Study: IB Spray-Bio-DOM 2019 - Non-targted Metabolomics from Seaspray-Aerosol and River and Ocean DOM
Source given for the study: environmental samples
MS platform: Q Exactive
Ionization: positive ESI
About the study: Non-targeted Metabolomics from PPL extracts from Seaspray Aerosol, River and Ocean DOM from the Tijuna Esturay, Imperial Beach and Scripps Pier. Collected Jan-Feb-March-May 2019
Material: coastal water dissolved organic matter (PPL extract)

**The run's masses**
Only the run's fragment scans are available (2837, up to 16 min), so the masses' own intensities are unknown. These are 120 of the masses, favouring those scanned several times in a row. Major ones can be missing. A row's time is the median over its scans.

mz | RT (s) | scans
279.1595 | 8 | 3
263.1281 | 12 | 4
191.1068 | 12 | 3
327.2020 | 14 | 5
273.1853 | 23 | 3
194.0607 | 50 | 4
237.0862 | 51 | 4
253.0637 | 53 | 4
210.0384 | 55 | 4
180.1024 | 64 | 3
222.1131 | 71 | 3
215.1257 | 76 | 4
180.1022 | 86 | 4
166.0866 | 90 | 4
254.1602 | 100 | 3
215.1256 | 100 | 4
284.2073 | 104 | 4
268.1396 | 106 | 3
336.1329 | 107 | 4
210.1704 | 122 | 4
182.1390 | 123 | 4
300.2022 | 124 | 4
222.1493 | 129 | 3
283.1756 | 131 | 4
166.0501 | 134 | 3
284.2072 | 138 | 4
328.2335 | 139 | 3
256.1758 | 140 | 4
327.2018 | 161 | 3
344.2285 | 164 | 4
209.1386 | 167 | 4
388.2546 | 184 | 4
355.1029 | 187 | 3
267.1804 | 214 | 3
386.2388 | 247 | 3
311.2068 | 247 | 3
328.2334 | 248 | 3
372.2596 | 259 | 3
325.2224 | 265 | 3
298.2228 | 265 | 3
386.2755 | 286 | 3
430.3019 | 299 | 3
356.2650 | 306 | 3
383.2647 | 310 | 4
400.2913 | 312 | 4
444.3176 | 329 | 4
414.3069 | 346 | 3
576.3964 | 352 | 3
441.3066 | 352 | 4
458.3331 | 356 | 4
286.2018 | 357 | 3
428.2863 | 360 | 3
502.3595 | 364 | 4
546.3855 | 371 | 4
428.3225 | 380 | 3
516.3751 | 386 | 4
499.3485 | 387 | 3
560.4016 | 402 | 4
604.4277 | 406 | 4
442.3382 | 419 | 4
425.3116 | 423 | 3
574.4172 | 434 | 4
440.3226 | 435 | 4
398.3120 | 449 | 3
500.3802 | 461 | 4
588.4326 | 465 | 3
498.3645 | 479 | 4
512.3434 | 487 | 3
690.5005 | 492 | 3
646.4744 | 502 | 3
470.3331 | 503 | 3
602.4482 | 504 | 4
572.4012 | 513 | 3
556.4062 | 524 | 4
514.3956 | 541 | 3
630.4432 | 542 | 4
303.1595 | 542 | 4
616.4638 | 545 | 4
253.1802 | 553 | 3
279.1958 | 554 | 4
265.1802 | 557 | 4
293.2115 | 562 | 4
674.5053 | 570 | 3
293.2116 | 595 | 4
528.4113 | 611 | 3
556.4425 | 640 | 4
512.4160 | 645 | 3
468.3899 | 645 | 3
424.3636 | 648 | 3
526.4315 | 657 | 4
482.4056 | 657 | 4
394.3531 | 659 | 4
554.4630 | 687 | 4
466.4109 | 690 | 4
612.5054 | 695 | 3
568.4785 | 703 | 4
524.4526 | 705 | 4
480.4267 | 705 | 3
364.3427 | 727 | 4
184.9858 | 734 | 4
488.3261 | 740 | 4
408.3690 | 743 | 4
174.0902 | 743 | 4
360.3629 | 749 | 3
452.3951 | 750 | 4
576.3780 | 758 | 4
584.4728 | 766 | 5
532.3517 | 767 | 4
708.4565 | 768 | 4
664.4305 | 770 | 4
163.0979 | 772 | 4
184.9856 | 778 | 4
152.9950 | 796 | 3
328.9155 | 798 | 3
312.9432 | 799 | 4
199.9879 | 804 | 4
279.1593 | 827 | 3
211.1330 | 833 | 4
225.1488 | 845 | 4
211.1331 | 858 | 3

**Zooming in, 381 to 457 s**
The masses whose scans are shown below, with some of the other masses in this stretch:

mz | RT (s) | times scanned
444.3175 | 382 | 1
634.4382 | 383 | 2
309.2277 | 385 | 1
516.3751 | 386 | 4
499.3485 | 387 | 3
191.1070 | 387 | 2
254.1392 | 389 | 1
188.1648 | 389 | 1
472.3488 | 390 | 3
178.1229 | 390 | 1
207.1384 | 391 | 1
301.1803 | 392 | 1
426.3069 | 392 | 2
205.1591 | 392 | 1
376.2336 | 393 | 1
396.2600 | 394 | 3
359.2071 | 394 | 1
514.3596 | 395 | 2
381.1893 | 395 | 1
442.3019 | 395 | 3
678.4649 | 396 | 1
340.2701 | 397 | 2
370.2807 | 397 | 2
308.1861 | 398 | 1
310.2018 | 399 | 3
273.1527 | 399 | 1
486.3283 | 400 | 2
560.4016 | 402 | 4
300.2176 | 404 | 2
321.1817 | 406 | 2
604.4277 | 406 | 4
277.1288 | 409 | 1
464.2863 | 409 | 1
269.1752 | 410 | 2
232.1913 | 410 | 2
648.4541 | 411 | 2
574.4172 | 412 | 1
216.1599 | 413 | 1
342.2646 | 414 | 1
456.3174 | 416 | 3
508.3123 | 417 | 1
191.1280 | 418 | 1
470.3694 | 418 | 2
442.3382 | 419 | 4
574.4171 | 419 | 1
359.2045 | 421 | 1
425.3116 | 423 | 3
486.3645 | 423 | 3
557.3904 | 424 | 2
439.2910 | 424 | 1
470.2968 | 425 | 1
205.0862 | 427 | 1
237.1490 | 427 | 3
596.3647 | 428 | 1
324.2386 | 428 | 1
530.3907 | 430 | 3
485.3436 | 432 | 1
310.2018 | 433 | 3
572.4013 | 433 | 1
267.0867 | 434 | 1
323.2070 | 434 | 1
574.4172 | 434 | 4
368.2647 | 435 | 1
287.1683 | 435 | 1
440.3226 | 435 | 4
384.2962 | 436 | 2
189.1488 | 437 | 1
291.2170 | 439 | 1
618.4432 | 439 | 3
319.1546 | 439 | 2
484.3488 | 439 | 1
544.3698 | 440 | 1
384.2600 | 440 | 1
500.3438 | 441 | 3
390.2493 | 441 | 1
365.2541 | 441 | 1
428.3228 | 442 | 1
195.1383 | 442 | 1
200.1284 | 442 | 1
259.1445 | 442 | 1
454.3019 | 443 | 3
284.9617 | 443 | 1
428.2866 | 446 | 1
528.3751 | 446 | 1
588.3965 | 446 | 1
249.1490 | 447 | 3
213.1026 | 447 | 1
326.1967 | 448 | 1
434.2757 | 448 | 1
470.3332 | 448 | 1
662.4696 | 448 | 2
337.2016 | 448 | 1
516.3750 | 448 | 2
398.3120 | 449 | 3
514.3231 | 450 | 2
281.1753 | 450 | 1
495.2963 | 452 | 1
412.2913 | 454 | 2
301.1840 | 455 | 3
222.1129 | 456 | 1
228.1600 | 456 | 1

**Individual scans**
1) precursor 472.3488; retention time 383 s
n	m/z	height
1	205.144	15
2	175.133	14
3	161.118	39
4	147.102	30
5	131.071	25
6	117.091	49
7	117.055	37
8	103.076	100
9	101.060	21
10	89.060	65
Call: C22H50NO9+; most likely C22H46O9 as [M+NH4]+. No structure assigned. Estimated probability 0.94.
Peak formulas, by exact mass: 89.060: C4H9O2+ | 101.060: C5H9O2+ | 103.076: C5H11O2+ | 117.055: C5H9O3+ | 117.091: C6H13O2+ | 131.071: C6H11O3+ | 147.102: C7H15O3+ | 161.118: C8H17O3+ | 175.133: C9H19O3+ | 205.144: C10H21O4+

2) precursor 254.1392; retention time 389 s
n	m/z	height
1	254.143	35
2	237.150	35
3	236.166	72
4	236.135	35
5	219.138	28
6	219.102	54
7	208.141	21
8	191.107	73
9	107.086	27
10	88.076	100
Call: Composition C13H20NO4+; not identified further. Estimated probability 1.00.
Peak formulas, by exact mass: 107.086: C8H11+ | 191.107: C12H15O2+ (loss of CH5NO2) | 219.102: C13H15O3+ (loss of H2O + NH3)

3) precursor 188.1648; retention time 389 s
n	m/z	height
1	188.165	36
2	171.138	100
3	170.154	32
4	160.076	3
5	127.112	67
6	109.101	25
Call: Composition C10H22NO2+; not identified further. Estimated probability 1.00.
Peak formulas, by exact mass: 109.101: C8H13+ | 127.112: C8H15O+ (loss of C2H7NO) | 170.154: C10H20NO+ (loss of H2O) | 171.138: C10H19O2+ (loss of NH3) | 188.165: precursor

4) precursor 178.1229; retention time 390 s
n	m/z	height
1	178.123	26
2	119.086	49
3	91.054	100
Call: Composition C11H16NO+; not identified further. Estimated probability 0.99. Likely class: Benzene and substituted derivatives.
Peak formulas, by exact mass: 91.054: C7H7+ (loss of C4H9NO) | 119.086: C9H11+ (loss of C2H5NO) | 178.123: precursor

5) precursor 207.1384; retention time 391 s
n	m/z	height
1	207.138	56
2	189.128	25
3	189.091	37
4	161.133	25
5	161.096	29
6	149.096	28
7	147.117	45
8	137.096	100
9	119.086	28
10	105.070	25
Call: Composition C13H19O2+; not identified further. Possibly formed in the source. Estimated probability 0.99.
Peak formulas, by exact mass: 105.070: C8H9+ | 119.086: C9H11+ (loss of C4H8O2) | 137.096: C9H13O+ (loss of C4H6O) | 147.117: C11H15+ (loss of C2H4O2) | 149.096: C10H13O+ (loss of C3H6O) | 161.096: C11H13O+ (loss of C2H6O) | 161.133: C12H17+ (loss of CH2O2) | 189.128: C13H17O+ (loss of H2O) | 207.138: precursor

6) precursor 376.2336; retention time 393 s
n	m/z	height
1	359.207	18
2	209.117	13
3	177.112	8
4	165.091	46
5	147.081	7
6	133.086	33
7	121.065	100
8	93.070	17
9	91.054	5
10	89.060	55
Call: Likely OCCOCCOCCOCCOCCOCCOc1ccccc1 (C18H30O7, [M+NH4]+). Estimated probability 0.78. Likely class: Phenol ethers.
Peak formulas, by exact mass: 89.060: C4H9O2+ (piece *CCOCCO) | 91.054: C7H7+ | 93.070: C7H9+ | 121.065: C8H9O+ (piece *CCOc1ccccc1) | 147.081: C10H11O+ | 165.091: C10H13O2+ (piece *CCOCCOc1ccccc1) | 177.112: C8H17O4+ (piece *CCOCCOCCOCCO) | 359.207: C18H31O7+ (loss of NH3)
Chance of each structure for C18H30O7 [M+NH4]+: OCCOCCOCCOCCOCCOCCOc1ccccc1, p=78% | not listed, p=22%

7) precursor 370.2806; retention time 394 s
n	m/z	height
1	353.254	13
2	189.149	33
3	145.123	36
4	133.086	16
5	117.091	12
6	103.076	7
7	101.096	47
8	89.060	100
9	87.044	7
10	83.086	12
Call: C17H40NO7+; most likely C17H36O7 as [M+NH4]+. No structure assigned. Estimated probability 0.99. Likely class: Organooxygen compounds.
Peak formulas, by exact mass: 83.086: C6H11+ | 87.044: C4H7O2+ | 89.060: C4H9O2+ | 101.096: C6H13O+ | 103.076: C5H11O2+ | 117.091: C6H13O2+ | 145.123: C8H17O2+ | 189.149: C10H21O3+ | 353.254: C17H37O7+ (loss of NH3)

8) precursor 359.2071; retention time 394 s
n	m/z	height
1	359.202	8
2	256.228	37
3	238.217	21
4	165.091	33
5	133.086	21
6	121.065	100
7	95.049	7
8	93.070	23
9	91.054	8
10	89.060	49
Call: Comes out with scan 6, and together they fit one molecule, C18H30O7, as [M+NH4]+ there and [M+H]+ here. So this ion is probably C18H31O7+.
Peak formulas, by exact mass: 89.060: C4H9O2+ | 91.054: C7H7+ | 93.070: C7H9+ | 95.049: C6H7O+ | 121.065: C8H9O+ | 165.091: C10H13O2+
Chance of each structure for C18H30O7 [M+H]+: OCCOCCOCCOCCOCCOCCOc1ccccc1, p=44% | O=C1CCC2C1CC1OCCOCCOCCOCCOCCOC12, p=3% | not listed, p=53%

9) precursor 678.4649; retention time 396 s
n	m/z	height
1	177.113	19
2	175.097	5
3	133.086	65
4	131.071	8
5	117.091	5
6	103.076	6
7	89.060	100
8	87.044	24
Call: C31H68NO14+; most likely C31H64O14 as [M+NH4]+. No structure assigned. Estimated probability 0.92.
Peak formulas, by exact mass: 87.044: C4H7O2+ | 89.060: C4H9O2+ | 103.076: C5H11O2+ | 117.091: C6H13O2+ | 131.071: C6H11O3+ | 175.097: C8H15O4+ | 177.113: C8H17O4+

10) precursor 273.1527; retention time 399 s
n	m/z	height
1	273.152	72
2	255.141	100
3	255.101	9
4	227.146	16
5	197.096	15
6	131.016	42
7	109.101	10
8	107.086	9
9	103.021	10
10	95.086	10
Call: Precursor loses H2O to 255.141, CH2O2 to 227.146. Candidate ion formulas, none certain: C14H25O3S+, score 0.78. Under C14H25O3S+: peaks explained: 255.141 C14H23O2S+, 227.146 C13H23OS+, 131.016 C5H7O2S+, 109.101 C8H13+, 107.086 C8H11+, 103.021 C4H7OS+, 95.086 C7H11+.

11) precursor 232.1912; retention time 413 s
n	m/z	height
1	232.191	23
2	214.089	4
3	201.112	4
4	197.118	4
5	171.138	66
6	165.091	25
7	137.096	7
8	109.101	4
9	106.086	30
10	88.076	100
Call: C12H26NO3+; most likely C12H25NO3 as [M+H]+. No structure assigned. Estimated probability 0.86.
Peak formulas, by exact mass: 88.076: C4H10NO+ | 106.086: C4H12NO2+ | 137.096: C9H13O+ | 171.138: C10H19O2+ (loss of C2H7NO) | 232.191: precursor
Chance of each structure for C12H25NO3 [M+H]+: N,N-bis(2-hydroxyethyl)octanamide, CCCCCCCC(=O)N(CCO)CCO, p=32% | not listed, p=68%

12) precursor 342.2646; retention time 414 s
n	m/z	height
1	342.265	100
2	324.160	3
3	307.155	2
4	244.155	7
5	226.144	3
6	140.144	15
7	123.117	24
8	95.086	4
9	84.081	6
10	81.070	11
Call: Composition C19H36NO4+; not identified further. Estimated probability 1.00.
Peak formulas, by exact mass: 81.070: C6H9+ | 84.081: C5H10N+ | 95.086: C7H11+ | 123.117: C9H15+ | 140.144: C9H18N+ | 226.144: C12H20NO3+ | 244.155: C12H22NO4+ (loss of C7H14) | 342.265: precursor

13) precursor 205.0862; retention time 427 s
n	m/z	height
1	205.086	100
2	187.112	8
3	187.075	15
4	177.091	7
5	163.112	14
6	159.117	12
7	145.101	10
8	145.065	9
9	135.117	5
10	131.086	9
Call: Composition C12H13O3+; not identified further. Estimated probability 0.99.
Peak formulas, by exact mass: 131.086: C10H11+ (loss of C2H2O3) | 145.065: C10H9O+ (loss of C2H4O2) | 177.091: C11H13O2+ (loss of CO) | 187.075: C12H11O2+ (loss of H2O) | 205.086: precursor

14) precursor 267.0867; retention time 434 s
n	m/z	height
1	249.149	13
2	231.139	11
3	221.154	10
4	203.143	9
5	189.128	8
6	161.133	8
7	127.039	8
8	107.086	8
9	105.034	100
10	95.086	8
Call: Ion formula probably C13H15O6+. Estimated probability 0.58.
Peak formulas, by exact mass: 95.086: C7H11+ | 105.034: C7H5O+ | 107.086: C8H11+ | 127.039: C6H7O3+

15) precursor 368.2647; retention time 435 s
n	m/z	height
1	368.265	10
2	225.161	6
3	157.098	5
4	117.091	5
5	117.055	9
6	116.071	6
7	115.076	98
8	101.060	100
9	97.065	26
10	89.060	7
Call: C17H38NO7+; most likely C17H34O7 as [M+NH4]+. No structure assigned. Estimated probability 0.76.
Peak formulas, by exact mass: 89.060: C4H9O2+ | 97.065: C6H9O+ | 101.060: C5H9O2+ | 115.076: C6H11O2+ | 117.055: C5H9O3+ | 117.091: C6H13O2+ | 368.265: precursor

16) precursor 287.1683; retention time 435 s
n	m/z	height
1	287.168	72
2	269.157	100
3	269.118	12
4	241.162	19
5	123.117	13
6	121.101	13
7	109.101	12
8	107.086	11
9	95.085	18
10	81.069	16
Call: Precursor loses H2O to 269.157. Candidate ion formulas, none certain: C15H27O3S+, score 0.74. Under C15H27O3S+: fragments: 269.157 C15H25O2S+, 241.162 C14H25OS+, 123.117 C9H15+, 121.101 C9H13+, 109.101 C8H13+, 107.086 C8H11+, 81.069 C6H9+.

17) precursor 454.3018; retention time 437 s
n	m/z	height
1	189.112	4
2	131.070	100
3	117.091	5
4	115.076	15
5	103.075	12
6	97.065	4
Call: Ion formula probably C21H44NO9+. Estimated probability 0.66.
Peak formulas, by exact mass: 103.075: C5H11O2+ | 115.076: C6H11O2+ | 117.091: C6H13O2+ | 131.070: C6H11O3+ | 189.112: C9H17O4+

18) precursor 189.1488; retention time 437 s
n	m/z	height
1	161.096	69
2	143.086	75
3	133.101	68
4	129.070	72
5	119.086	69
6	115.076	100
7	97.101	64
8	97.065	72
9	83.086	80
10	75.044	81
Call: C10H21O3+; most likely C10H20O3 as [M+H]+. No structure assigned.

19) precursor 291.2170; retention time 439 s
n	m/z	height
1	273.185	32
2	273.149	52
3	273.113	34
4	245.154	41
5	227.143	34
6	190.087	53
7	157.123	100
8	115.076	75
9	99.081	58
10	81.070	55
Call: By mass alone: 157.123 C9H17O2+, 115.076 C6H11O2+, 99.081 C6H11O+, 81.070 C6H9+. Candidate ion formulas, none certain: C15H31O5+, score 0.12.

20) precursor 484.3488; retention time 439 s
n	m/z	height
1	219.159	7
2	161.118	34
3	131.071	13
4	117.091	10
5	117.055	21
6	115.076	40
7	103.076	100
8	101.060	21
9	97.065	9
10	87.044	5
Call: C23H50NO9+; most likely C23H46O9 as [M+NH4]+. No structure assigned. Estimated probability 0.72.
Peak formulas, by exact mass: 87.044: C4H7O2+ | 97.065: C6H9O+ | 101.060: C5H9O2+ | 103.076: C5H11O2+ | 115.076: C6H11O2+ | 117.055: C5H9O3+ | 117.091: C6H13O2+ | 131.071: C6H11O3+ | 161.118: C8H17O3+ | 219.159: C11H23O4+

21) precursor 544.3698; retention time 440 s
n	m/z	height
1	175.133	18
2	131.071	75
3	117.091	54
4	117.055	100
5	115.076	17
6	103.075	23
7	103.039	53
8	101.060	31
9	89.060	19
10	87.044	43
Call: C25H54NO11+; most likely C25H50O11 as [M+NH4]+. No structure assigned. Estimated probability 0.96. Likely class: Carboxylic acids and derivatives.
Peak formulas, by exact mass: 87.044: C4H7O2+ | 89.060: C4H9O2+ | 101.060: C5H9O2+ | 103.039: C4H7O3+ | 103.075: C5H11O2+ | 115.076: C6H11O2+ | 117.055: C5H9O3+ | 117.091: C6H13O2+ | 131.071: C6H11O3+ | 175.133: C9H19O3+

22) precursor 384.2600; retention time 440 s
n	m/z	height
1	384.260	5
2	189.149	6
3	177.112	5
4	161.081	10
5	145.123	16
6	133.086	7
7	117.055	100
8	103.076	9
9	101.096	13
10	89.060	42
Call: Likely CCCCOCCOCCOCCOCCOCCOCC(=O)OC (C17H34O8, [M+NH4]+). Estimated probability 0.73.
Peak formulas, by exact mass: 89.060: C4H9O2+ | 101.096: C6H13O+ (piece *CCOCCCC) | 103.076: C5H11O2+ | 117.055: C5H9O3+ (piece *CCOCC(=O)OC) | 145.123: C8H17O2+ (piece *CCOCCOCCCC) | 161.081: C7H13O4+ (piece *CCOCCOCC(=O)OC) | 177.112: C8H17O4+ | 189.149: C10H21O3+ (piece *CCOCCOCCOCCCC) | 384.260: precursor
Chance of each structure for C17H34O8 [M+NH4]+: CCCCOCCOCCOCCOCCOCCOCC(=O)OC, p=73% | not listed, p=27%

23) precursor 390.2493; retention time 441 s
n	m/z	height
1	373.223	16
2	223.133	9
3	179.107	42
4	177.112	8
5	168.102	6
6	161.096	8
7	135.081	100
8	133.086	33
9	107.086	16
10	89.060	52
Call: C19H36NO7+; most likely C19H32O7 as [M+NH4]+. No structure assigned. Estimated probability 0.93.
Peak formulas, by exact mass: 89.060: C4H9O2+ | 107.086: C8H11+ | 135.081: C9H11O+ | 161.096: C11H13O+ | 168.102: C9H14NO2+ | 177.112: C8H17O4+ | 179.107: C11H15O2+ | 373.223: C19H33O7+ (loss of NH3)
Chance of each structure for C19H32O7 [M+NH4]+: Cc1ccc(OCCOCCOCCOCCOCCOCCO)cc1 (in silico), p=10% | Cc1cccc(OCCOCCOCCOCCOCCOCCO)c1 (in silico), p=3% | not listed, p=87%

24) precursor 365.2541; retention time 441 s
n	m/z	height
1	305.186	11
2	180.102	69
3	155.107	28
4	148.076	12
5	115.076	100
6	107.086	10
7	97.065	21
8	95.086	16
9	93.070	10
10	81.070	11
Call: Ion formula probably C18H37O7+. This ion alone may not settle the call. Estimated probability 0.83.
Peak formulas, by exact mass: 81.070: C6H9+ | 93.070: C7H9+ | 95.086: C7H11+ | 97.065: C6H9O+ | 107.086: C8H11+ | 115.076: C6H11O2+ | 155.107: C9H15O2+

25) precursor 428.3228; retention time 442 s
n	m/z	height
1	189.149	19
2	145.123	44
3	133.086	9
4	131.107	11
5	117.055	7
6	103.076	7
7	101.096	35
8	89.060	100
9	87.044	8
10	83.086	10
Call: C20H46NO8+; most likely C20H42O8 as [M+NH4]+. No structure assigned. Estimated probability 0.95. Likely class: Organooxygen compounds.
Peak formulas, by exact mass: 83.086: C6H11+ | 87.044: C4H7O2+ | 89.060: C4H9O2+ | 101.096: C6H13O+ | 103.076: C5H11O2+ | 117.055: C5H9O3+ | 131.107: C7H15O2+ | 145.123: C8H17O2+ | 189.149: C10H21O3+

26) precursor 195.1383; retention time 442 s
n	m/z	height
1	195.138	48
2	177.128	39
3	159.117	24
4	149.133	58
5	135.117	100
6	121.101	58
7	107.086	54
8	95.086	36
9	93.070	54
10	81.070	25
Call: Composition C12H19O2+; not identified further. Estimated probability 1.00.
Peak formulas, by exact mass: 81.070: C6H9+ | 93.070: C7H9+ | 95.086: C7H11+ | 107.086: C8H11+ (loss of C4H8O2) | 121.101: C9H13+ (loss of C3H6O2) | 135.117: C10H15+ (loss of C2H4O2) | 149.133: C11H17+ (loss of CH2O2) | 159.117: C12H15+ (loss of 2 H2O) | 177.128: C12H17O+ (loss of H2O) | 195.138: precursor

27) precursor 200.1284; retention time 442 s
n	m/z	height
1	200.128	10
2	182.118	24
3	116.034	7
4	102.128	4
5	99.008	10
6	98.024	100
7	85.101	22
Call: Composition C10H18NO3+; not identified further. Estimated probability 1.00. Likely class: Fatty Acyls.
Peak formulas, by exact mass: 85.101: C6H13+ | 98.024: C4H4NO2+ | 99.008: C4H3O3+ | 102.128: C6H16N+ (loss of C4H2O3) | 116.034: C4H6NO3+ (loss of C6H12) | 182.118: C10H16NO2+ (loss of H2O) | 200.128: precursor

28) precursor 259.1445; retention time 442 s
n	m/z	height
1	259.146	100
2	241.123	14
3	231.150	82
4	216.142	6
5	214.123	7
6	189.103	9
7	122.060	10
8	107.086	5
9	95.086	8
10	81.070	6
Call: C15H19N2O2+; most likely C15H18N2O2 as [M+H]+. No structure assigned. Estimated probability 0.85.
Peak formulas, by exact mass: 81.070: C6H9+ | 95.086: C7H11+ | 107.086: C8H11+ | 122.060: C7H8NO+ | 189.103: C11H13N2O+ (loss of C4H6O) | 214.123: C14H16NO+ (loss of CH3NO) | 231.150: C14H19N2O+ (loss of CO) | 259.146: precursor

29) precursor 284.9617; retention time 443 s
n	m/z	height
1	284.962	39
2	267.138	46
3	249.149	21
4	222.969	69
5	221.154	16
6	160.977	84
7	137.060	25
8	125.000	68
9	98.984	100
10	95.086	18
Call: [M+H]+ of C6H12Cl3O4P; a weak lead is Tris(2-chloroethyl) phosphate, O=P(OCCCl)(OCCCl)OCCCl or something close to it.

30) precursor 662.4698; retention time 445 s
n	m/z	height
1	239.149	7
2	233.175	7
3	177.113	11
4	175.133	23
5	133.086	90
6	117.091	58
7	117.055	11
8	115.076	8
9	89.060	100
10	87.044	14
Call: C31H68NO13+; most likely C31H64O13 as [M+NH4]+. No structure assigned. Estimated probability 0.71.
Peak formulas, by exact mass: 87.044: C4H7O2+ | 89.060: C4H9O2+ | 115.076: C6H11O2+ | 117.055: C5H9O3+ | 117.091: C6H13O2+ | 175.133: C9H19O3+ | 177.113: C8H17O4+ | 233.175: C12H25O4+ | 239.149: C10H23O6+
Chance of each structure for C31H64O13 [M+NH4]+: CCCCCCCOCCOCCOCCOCCOCCOCCOCCOCCOCCOCCOCCOCCO, p=17% | CC(CO)OCC(C)OCC(C)OCC(C)OCC(C)OCC(C)OCC(C)OCCOCCOCCOCCOCCO (in silico), p=7% | not listed, p=76%

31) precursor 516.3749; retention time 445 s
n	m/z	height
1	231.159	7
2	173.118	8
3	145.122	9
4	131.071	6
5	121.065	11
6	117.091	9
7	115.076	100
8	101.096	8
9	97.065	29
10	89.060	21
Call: C24H54NO10+; most likely C24H50O10 as [M+NH4]+. No structure assigned. Estimated probability 0.93.
Peak formulas, by exact mass: 89.060: C4H9O2+ | 97.065: C6H9O+ | 101.096: C6H13O+ | 115.076: C6H11O2+ | 117.091: C6H13O2+ | 121.065: C8H9O+ | 131.071: C6H11O3+ | 145.122: C8H17O2+ | 173.118: C9H17O3+ | 231.159: C12H23O4+

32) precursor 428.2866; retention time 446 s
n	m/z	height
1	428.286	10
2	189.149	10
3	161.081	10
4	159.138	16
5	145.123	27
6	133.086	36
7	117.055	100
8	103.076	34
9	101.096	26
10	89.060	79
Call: [M+NH4]+ of C19H38O9; best candidate, uncertain: CCCCOCCOCCOCCOCCOCCOCCOCC(=O)OC. Estimated probability 0.50. Likely class: Carboxylic acids and derivatives.
Peak formulas, by exact mass: 89.060: C4H9O2+ | 101.096: C6H13O+ | 103.076: C5H11O2+ | 117.055: C5H9O3+ | 145.123: C8H17O2+ | 159.138: C9H19O2+ | 161.081: C7H13O4+ | 189.149: C10H21O3+ | 428.286: precursor
Chance of each structure for C19H38O9 [M+NH4]+: CCCCOCCOCCOCCOCCOCCOCCOCC(=O)OC, p=50% | CCCCOCCOCCOCCOCCOCCOCCOCCC(=O)O, p=10% | not listed, p=40%

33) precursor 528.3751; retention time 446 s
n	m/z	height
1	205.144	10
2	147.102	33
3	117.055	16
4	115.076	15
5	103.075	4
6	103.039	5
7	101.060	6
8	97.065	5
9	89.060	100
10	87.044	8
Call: Composition C25H54NO10+; not identified further. This ion alone may not settle the call. Estimated probability 0.91.
Peak formulas, by exact mass: 87.044: C4H7O2+ | 89.060: C4H9O2+ | 97.065: C6H9O+ | 101.060: C5H9O2+ | 103.039: C4H7O3+ | 103.075: C5H11O2+ | 115.076: C6H11O2+ | 117.055: C5H9O3+ | 147.102: C7H15O3+ | 205.144: C10H21O4+

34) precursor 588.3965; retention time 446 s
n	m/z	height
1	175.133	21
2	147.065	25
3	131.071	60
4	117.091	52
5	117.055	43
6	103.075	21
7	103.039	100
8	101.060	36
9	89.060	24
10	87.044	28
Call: Ion formula probably C27H58NO12+. The call may need more than this one scan. Estimated probability 0.58.
Peak formulas, by exact mass: 87.044: C4H7O2+ | 89.060: C4H9O2+ | 101.060: C5H9O2+ | 103.039: C4H7O3+ | 103.075: C5H11O2+ | 117.055: C5H9O3+ | 117.091: C6H13O2+ | 131.071: C6H11O3+ | 147.065: C6H11O4+ | 175.133: C9H19O3+

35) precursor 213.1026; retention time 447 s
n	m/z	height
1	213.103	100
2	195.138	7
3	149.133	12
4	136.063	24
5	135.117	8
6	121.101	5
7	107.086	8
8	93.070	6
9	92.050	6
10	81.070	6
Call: C13H13N2O+; most likely C13H12N2O as [M+H]+. No structure assigned.

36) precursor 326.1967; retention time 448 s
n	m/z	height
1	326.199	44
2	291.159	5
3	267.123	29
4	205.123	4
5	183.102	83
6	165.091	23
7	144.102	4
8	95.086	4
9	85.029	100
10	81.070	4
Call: Fragments are those of a acylcarnitine. Mass fits CAR 10:3;O, C17H27NO5, as [M+H]+. Only the carbons, unsaturation and extra oxygens of the chain are known.
Peak formulas, by exact mass: 85.029: C4H5O2+ | 165.091: C10H13O2+ | 183.102: C10H15O3+ | 205.123: C13H17O2+ | 267.123: C14H19O5+ (loss of C3H9N) | 291.159: C17H23O4+ (loss of H2O + NH3) | 326.199: precursor

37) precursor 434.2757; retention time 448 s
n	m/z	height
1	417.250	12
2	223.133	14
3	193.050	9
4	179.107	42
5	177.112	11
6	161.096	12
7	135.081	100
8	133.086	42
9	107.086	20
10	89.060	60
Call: C21H40NO8+; most likely C21H36O8 as [M+NH4]+. No structure assigned. Estimated probability 0.90.
Peak formulas, by exact mass: 89.060: C4H9O2+ | 107.086: C8H11+ | 135.081: C9H11O+ | 161.096: C11H13O+ | 177.112: C8H17O4+ | 179.107: C11H15O2+ | 193.050: C10H9O4+ | 223.133: C13H19O3+ | 417.250: C21H37O8+ (loss of NH3)

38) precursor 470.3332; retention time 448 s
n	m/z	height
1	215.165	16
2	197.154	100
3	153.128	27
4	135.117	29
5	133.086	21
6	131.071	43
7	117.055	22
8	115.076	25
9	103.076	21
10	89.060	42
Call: C22H48NO9+; most likely C22H44O9 as [M+NH4]+. No structure assigned. Estimated probability 0.95.
Peak formulas, by exact mass: 89.060: C4H9O2+ | 103.076: C5H11O2+ | 115.076: C6H11O2+ | 117.055: C5H9O3+ | 131.071: C6H11O3+ | 135.117: C10H15+ | 153.128: C10H17O+ | 197.154: C12H21O2+ | 215.165: C12H23O3+
Chance of each structure for C22H44O9 [M+NH4]+: O=C(CCCCCCCCCO)OCCOCCOCCOCCOCCOCCO (in silico), p=12% | not listed, p=88%

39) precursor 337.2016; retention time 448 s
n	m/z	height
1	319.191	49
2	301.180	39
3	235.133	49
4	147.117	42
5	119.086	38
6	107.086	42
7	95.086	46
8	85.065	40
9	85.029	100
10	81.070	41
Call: C19H29O5+; most likely C19H28O5 as [M+H]+. No structure assigned. Estimated probability 0.84.
Peak formulas, by exact mass: 81.070: C6H9+ | 85.029: C4H5O2+ | 85.065: C5H9O+ | 95.086: C7H11+ | 107.086: C8H11+ | 119.086: C9H11+ | 147.117: C11H15+ | 235.133: C14H19O3+ | 301.180: C19H25O3+ (loss of 2 H2O) | 319.191: C19H27O4+ (loss of H2O)

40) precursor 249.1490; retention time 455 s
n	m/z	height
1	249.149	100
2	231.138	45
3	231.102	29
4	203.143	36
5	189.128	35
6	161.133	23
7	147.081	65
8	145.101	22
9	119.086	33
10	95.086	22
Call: C15H21O3+; most likely C15H20O3 as [M+H]+. No structure assigned. Estimated probability 0.79.
Peak formulas, by exact mass: 95.086: C7H11+ | 119.086: C9H11+ | 145.101: C11H13+ | 147.081: C10H11O+ | 161.133: C12H17+ (loss of C3H4O3) | 189.128: C13H17O+ (loss of C2H4O2) | 203.143: C14H19O+ (loss of CH2O2) | 231.138: C15H19O2+ (loss of H2O) | 249.149: precursor

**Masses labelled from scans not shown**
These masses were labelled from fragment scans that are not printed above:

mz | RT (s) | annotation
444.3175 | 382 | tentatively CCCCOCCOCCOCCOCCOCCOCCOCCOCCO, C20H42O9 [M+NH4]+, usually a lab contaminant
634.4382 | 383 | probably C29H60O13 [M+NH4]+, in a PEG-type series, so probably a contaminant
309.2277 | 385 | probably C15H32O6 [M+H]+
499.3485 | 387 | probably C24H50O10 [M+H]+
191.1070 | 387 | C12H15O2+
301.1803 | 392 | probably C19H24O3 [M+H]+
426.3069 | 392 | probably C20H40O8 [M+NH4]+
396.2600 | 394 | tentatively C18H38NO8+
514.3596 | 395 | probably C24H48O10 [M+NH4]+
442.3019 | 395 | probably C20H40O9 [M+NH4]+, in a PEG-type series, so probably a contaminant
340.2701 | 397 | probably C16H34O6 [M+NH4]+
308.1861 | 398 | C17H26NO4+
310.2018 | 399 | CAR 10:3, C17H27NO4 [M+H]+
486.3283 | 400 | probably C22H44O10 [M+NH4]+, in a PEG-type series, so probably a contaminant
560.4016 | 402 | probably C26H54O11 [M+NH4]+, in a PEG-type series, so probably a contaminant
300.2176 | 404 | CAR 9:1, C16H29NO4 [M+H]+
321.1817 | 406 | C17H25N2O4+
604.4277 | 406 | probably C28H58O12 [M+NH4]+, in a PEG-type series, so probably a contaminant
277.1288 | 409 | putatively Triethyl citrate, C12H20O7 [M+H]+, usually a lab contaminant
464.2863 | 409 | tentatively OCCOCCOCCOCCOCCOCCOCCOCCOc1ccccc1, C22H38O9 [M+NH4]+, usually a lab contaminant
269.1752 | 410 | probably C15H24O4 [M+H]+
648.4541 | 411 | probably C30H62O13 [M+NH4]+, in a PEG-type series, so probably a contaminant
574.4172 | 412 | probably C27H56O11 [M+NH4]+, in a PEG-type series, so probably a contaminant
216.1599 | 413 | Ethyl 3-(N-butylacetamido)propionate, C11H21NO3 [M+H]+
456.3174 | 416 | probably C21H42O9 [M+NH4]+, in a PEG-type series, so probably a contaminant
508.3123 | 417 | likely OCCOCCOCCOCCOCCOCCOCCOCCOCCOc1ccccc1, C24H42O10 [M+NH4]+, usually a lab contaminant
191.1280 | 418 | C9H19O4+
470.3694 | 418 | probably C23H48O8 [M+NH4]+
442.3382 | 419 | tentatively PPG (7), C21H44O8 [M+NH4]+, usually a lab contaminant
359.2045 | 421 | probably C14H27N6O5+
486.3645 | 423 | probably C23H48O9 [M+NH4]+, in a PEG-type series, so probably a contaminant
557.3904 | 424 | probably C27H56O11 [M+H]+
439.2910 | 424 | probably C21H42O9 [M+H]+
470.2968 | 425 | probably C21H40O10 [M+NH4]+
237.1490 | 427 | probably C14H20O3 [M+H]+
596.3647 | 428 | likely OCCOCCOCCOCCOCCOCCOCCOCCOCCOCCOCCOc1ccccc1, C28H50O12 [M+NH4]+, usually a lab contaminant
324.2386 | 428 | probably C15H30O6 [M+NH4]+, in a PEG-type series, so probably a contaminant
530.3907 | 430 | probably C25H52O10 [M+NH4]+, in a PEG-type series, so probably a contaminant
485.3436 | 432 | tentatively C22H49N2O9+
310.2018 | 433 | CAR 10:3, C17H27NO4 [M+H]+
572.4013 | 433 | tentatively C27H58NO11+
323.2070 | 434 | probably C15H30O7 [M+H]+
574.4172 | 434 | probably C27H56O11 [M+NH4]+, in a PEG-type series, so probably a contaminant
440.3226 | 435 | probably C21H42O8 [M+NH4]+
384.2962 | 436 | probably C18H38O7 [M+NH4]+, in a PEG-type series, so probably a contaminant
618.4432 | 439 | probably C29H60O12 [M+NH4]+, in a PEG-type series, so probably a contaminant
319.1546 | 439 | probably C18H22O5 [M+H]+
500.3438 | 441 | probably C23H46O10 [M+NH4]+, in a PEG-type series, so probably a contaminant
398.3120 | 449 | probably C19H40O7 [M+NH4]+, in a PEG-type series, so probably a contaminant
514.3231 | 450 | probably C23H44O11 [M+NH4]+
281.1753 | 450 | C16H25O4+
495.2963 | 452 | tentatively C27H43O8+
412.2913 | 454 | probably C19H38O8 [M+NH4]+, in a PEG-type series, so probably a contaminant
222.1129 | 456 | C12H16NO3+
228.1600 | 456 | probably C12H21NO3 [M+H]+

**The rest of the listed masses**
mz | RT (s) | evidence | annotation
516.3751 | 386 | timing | probably [M+NH4]+ of the molecule that gives 499.3485 (C24H50O10)
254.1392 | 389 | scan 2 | C13H20NO4+
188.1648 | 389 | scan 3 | C10H22NO2+
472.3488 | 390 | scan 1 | probably C22H46O9 [M+NH4]+, in a PEG-type series, so probably a contaminant
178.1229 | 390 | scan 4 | C11H16NO+
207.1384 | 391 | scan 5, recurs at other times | C13H19O2+ (perhaps background, or a peak's tail)
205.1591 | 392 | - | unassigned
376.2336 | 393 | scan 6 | likely OCCOCCOCCOCCOCCOCCOc1ccccc1, C18H30O7 [M+NH4]+, usually a lab contaminant
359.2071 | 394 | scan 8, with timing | probably [M+H]+ of the molecule that gives 376.2336 (likely OCCOCCOCCOCCOCCOCCOc1ccccc1), usually a lab contaminant
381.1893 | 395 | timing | probably [M+Na]+ of the molecule that gives 376.2336 (likely OCCOCCOCCOCCOCCOCCOc1ccccc1), usually a lab contaminant
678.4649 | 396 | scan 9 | probably C31H64O14 [M+NH4]+, in a PEG-type series, so probably a contaminant
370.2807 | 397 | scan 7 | probably C17H36O7 [M+NH4]+, in a PEG-type series, so probably a contaminant
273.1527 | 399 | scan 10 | unassigned
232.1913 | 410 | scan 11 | probably C12H25NO3 [M+H]+
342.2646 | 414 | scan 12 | C19H36NO4+
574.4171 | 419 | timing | probably [M+NH4]+ of the molecule that gives 557.3904 (C27H56O11)
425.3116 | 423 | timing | probably [M+H]+ of the molecule that gives 442.3382 (tentatively PPG (7)), usually a lab contaminant
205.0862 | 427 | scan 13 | C12H13O3+
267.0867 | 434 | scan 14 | tentatively C13H15O6+
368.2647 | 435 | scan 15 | probably C17H34O7 [M+NH4]+, in a PEG-type series, so probably a contaminant
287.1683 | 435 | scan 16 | unassigned
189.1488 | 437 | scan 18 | probably C10H20O3 [M+H]+
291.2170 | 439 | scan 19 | unassigned
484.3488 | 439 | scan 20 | probably C23H46O9 [M+NH4]+
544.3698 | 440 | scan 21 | probably C25H50O11 [M+NH4]+, in a PEG-type series, so probably a contaminant
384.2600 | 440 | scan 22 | likely CCCCOCCOCCOCCOCCOCCOCC(=O)OC, C17H34O8 [M+NH4]+, usually a lab contaminant
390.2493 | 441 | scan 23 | probably C19H32O7 [M+NH4]+
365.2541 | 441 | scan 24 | tentatively C18H37O7+
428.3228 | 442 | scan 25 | probably C20H42O8 [M+NH4]+, in a PEG-type series, so probably a contaminant
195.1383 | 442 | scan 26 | C12H19O2+
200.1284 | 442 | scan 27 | C10H18NO3+
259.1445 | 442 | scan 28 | probably C15H18N2O2 [M+H]+
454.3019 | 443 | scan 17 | tentatively C21H44NO9+
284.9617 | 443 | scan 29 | tentatively Tris(2-chloroethyl) phosphate or an isomer, C6H12Cl3O4P [M+H]+, usually a lab contaminant
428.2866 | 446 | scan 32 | tentatively CCCCOCCOCCOCCOCCOCCOCCOCC(=O)OC, C19H38O9 [M+NH4]+, usually a lab contaminant
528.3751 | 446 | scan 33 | probably C25H54NO10+
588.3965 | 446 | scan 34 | tentatively C27H58NO12+, in a PEG-type series, so probably a contaminant
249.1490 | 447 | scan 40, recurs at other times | probably C15H20O3 [M+H]+ (perhaps background, or a peak's tail)
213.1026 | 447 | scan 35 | probably C13H12N2O [M+H]+
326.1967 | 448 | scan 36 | CAR 10:3;O, C17H27NO5 [M+H]+
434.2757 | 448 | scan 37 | probably C21H36O8 [M+NH4]+
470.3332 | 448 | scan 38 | probably C22H44O9 [M+NH4]+
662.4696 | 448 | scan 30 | probably C31H64O13 [M+NH4]+, in a PEG-type series, so probably a contaminant
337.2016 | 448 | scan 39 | probably C19H28O5 [M+H]+
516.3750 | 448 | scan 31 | probably C24H50O10 [M+NH4]+
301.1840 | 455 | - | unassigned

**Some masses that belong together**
- At 387 s, 2 masses probably come from one molecule, C24H50O10: 499.3485 [M+H]+ and 516.3751 [M+NH4]+.
- At 393 s, 3 masses probably come from one molecule, likely OCCOCCOCCOCCOCCOCCOc1ccccc1 (C18H30O7), usually a lab contaminant: 376.2336 [M+NH4]+, 359.2071 [M+H]+ and 381.1893 [M+Na]+.
- At 419 s, 2 masses probably come from one molecule, tentatively PPG (7) (C21H44O8), usually a lab contaminant: 442.3382 [M+NH4]+ and 425.3116 [M+H]+.
- At 424 s, 2 masses probably come from one molecule, C27H56O11: 557.3904 [M+H]+ and 574.4171 [M+NH4]+.